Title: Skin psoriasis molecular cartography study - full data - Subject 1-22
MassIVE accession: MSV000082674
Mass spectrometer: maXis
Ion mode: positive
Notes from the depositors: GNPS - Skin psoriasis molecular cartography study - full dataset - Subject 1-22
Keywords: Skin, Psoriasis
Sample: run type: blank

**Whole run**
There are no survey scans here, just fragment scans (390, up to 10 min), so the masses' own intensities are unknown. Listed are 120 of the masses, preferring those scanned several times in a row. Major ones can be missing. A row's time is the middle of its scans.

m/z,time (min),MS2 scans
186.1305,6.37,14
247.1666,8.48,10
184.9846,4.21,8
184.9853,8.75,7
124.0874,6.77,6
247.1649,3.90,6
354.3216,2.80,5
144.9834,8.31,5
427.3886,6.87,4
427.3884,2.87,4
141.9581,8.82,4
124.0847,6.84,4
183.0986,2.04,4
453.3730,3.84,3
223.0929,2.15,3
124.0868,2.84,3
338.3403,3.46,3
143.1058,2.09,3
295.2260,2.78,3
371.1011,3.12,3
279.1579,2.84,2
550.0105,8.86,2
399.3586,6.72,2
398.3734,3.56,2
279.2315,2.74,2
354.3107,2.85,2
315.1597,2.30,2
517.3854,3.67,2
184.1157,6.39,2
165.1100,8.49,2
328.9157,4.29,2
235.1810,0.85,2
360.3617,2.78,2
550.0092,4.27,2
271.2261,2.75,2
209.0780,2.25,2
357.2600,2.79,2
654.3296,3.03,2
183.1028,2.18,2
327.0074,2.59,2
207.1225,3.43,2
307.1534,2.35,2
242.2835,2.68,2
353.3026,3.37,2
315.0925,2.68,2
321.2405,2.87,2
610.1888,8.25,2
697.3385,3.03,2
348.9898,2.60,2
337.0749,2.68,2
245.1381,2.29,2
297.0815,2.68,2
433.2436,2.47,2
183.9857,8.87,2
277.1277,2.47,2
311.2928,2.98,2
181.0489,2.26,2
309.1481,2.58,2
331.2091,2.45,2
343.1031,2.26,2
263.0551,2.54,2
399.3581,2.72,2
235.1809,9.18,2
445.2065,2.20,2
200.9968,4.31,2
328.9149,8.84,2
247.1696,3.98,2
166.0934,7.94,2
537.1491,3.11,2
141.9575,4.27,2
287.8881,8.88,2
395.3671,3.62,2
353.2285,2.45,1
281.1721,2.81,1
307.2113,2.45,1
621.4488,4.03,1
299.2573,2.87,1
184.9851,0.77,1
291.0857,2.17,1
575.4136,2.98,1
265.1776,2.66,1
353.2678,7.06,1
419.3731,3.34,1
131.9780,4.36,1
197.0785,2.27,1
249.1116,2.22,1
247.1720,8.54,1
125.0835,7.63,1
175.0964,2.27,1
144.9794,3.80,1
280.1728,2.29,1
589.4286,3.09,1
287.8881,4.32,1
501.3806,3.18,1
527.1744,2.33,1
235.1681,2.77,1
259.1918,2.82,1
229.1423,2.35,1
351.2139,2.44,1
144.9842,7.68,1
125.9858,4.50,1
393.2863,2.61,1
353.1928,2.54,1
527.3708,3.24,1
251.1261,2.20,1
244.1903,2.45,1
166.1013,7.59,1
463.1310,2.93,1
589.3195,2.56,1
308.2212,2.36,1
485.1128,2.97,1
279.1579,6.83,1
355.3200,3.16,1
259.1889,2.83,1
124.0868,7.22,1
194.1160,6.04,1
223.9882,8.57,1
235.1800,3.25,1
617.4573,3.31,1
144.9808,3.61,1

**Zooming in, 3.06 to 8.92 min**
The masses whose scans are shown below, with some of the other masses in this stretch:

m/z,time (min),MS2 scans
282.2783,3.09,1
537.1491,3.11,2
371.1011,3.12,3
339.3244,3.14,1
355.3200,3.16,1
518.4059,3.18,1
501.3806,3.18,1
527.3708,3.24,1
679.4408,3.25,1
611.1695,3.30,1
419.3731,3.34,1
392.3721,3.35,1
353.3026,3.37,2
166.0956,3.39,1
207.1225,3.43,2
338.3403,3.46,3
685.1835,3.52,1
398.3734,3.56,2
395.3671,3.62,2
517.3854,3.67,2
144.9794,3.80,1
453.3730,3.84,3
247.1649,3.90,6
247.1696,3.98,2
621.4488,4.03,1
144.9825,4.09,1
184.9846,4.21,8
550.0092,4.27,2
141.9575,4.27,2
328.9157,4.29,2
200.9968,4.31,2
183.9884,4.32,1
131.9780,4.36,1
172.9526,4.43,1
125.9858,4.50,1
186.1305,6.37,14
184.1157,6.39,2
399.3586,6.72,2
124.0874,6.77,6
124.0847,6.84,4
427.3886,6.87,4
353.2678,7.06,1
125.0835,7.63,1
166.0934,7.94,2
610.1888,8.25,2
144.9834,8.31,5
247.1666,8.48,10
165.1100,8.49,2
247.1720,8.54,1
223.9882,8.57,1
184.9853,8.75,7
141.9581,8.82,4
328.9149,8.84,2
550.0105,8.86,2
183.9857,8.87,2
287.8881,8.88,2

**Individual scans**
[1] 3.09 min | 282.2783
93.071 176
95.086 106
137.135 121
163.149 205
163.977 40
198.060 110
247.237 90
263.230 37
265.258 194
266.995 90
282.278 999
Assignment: Ion formula probably C18H36NO+.

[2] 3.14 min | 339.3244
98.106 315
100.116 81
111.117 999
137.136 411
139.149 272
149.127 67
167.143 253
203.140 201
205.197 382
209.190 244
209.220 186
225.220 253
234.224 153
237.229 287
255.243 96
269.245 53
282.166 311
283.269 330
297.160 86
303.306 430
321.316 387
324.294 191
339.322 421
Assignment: Likely formula C22H42O2 ([M+H]+, ion C22H43O2+).

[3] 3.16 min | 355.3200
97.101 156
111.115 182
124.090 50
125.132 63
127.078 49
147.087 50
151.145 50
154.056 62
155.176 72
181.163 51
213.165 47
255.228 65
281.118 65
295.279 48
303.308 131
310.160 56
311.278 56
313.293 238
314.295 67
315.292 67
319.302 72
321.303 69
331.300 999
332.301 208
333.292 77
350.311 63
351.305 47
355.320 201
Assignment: Assigned product ions: 125.132 C9H17+, 97.101 C7H13+. Ion formula probably C22H43O3+. Some main peaks are unassigned, so the spectrum may be mixed.

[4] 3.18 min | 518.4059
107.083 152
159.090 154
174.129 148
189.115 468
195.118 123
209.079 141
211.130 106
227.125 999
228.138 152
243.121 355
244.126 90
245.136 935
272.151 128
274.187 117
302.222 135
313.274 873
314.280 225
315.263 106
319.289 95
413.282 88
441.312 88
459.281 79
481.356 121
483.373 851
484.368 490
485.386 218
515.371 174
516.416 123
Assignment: Ion formula C28H56NO7+; adduct and structure open. Another ion of the same compound would help confirm this.

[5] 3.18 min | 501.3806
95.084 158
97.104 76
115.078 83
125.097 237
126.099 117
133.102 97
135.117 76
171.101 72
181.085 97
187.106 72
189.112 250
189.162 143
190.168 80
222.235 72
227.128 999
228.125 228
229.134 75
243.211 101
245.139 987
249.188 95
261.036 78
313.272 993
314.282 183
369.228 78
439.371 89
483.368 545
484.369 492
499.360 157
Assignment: Precursor loses H2O to 483.368. Fragments: 313.272 C19H37O3+, 245.139 C12H21O5+, 227.128 C12H19O4+. Ion formula probably C28H53O7+.

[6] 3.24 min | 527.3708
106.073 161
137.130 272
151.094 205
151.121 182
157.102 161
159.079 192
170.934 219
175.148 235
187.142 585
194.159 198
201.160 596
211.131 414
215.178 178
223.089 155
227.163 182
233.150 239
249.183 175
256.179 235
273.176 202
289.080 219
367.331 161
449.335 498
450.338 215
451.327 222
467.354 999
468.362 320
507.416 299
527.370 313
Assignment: Fragments with one fitting formula: 157.102 C12H13+. No confident formula. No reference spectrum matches.

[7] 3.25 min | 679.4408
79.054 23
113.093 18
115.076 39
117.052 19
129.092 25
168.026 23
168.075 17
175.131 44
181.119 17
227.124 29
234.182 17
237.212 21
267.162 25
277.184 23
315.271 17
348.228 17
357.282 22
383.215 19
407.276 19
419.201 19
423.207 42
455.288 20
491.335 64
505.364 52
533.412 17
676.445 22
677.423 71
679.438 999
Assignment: Fragments with one fitting formula: 129.092 C7H13O2+, 115.076 C6H11O2+, 79.054 C6H7+. No confident formula. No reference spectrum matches.

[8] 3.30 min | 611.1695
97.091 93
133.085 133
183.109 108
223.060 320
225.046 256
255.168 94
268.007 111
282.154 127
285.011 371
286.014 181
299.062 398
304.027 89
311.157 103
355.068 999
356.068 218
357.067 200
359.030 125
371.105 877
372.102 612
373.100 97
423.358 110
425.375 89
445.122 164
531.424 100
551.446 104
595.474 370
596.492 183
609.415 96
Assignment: Likely siloxane background ion. A better scan would help confirm this.

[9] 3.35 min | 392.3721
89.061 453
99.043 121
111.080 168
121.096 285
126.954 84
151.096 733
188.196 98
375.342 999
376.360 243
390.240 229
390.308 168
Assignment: Fragments: 151.096 C6H15O4+, 111.080 C7H11O+, 99.043 C5H7O2+. Ion formula probably C22H50NO4+.

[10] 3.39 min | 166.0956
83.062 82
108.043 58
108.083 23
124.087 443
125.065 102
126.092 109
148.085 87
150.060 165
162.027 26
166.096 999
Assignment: Precursor loses H2O to 148.085. No confident formula. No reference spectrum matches.

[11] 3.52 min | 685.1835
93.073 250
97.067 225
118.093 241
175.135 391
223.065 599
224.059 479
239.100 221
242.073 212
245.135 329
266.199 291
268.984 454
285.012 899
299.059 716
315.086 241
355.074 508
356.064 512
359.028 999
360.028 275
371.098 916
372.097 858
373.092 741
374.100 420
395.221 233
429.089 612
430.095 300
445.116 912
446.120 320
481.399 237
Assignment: Likely siloxane background ion. A better scan would help confirm this.

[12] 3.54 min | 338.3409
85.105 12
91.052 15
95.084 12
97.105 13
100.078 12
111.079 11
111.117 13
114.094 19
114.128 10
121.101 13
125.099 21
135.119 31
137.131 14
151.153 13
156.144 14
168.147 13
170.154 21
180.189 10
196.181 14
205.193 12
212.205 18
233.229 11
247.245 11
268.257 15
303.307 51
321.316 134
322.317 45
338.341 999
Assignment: Precursor loses NH3 to 321.316. Peaks explained: 321.316 C22H41O+, 170.154 C10H20NO+, 121.101 C9H13+, 111.117 C8H15+. Likely the lipid FA 22:1 amide (C22H43NO, [M+H]+).

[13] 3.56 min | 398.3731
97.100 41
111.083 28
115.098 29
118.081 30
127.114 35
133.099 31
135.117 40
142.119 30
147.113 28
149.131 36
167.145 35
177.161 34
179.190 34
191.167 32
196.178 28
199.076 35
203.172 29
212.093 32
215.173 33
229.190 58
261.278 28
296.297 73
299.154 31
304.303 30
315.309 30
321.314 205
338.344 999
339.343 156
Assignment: Formula candidates: C23H48N3O2+ 0.31. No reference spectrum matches.

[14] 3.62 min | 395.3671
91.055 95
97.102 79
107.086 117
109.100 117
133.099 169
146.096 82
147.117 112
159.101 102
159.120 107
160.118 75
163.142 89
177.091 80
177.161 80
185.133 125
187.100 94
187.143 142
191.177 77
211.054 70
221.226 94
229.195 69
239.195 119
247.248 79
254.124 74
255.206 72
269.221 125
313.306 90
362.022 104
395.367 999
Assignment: Fragments with one fitting formula: 147.117 C11H15+, 146.096 C10H12N+, 107.086 C8H11+, 97.102 C7H13+, 91.055 C7H7+. Commonly read as 91.055 (benzyl or tropylium), though other structures fit. No confident formula. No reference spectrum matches.

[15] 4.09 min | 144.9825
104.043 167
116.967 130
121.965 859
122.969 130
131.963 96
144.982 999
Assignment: Ion formula C5H2N2NaS+; adduct and structure open. Some main peaks are unassigned, so the spectrum may be mixed.

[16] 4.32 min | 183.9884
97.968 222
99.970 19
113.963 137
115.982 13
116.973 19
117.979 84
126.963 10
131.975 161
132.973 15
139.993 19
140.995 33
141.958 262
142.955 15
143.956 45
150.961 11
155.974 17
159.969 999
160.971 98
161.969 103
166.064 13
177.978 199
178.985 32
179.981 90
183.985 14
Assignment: Likely inorganic or metal-containing ion.

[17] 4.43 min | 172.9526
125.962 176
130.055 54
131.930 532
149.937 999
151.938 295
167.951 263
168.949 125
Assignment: Likely inorganic or metal-containing ion.

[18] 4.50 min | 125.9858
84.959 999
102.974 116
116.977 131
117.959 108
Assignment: Likely calcium adduct ion: CaC3H4NO2+.

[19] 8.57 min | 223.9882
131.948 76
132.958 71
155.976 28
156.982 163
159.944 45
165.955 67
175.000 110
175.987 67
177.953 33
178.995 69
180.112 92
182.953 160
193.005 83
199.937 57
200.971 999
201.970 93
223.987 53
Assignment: Likely inorganic or metal-containing ion. A better scan would help confirm this.

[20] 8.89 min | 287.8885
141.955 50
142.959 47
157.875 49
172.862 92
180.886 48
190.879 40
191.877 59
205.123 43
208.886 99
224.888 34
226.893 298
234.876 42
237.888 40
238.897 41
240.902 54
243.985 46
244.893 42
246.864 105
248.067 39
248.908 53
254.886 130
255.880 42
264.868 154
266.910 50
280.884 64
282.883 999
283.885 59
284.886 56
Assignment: Likely inorganic or metal-containing ion.

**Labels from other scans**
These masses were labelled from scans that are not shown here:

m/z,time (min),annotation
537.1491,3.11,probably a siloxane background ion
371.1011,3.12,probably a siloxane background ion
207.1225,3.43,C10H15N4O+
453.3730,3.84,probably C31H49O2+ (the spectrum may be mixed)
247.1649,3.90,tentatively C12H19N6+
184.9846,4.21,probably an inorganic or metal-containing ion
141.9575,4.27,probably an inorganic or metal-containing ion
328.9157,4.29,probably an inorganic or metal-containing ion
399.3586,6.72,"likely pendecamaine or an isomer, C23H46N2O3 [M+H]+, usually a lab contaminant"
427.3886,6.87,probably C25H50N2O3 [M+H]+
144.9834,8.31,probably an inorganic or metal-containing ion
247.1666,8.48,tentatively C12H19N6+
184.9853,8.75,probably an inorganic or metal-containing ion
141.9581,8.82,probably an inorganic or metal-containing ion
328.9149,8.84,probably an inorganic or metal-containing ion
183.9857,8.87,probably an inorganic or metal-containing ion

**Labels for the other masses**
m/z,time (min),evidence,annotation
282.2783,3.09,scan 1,tentatively C18H36NO+
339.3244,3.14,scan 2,probably C22H42O2 [M+H]+
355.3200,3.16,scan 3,tentatively C22H43O3+ (the spectrum may be mixed)
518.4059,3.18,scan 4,probably C28H56NO7+
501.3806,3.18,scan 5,tentatively C28H53O7+
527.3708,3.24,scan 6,unknown
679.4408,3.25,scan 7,unknown
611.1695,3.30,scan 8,probably a siloxane background ion
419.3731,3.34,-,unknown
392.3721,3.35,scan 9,tentatively C22H50NO4+
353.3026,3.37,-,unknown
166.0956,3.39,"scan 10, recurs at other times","unknown (perhaps background, or a peak's tail)"
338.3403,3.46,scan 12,"likely FA 22:1 amide, C22H43NO [M+H]+, usually a lab contaminant"
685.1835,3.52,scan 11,probably a siloxane background ion
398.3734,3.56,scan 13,unknown
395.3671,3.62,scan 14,unknown
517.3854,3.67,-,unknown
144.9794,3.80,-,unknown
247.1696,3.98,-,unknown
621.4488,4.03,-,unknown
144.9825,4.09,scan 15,probably C5H2N2NaS+ (the spectrum may be mixed)
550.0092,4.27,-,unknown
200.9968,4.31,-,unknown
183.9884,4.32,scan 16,probably an inorganic or metal-containing ion
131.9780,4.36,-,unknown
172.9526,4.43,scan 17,probably an inorganic or metal-containing ion
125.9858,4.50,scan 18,probably a calcium adduct ion
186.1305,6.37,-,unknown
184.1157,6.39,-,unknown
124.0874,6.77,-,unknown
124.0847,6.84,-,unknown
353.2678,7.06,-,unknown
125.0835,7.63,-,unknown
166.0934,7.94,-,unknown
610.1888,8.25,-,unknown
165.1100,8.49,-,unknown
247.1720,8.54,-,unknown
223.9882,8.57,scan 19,probably an inorganic or metal-containing ion
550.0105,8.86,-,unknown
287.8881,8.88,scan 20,probably an inorganic or metal-containing ion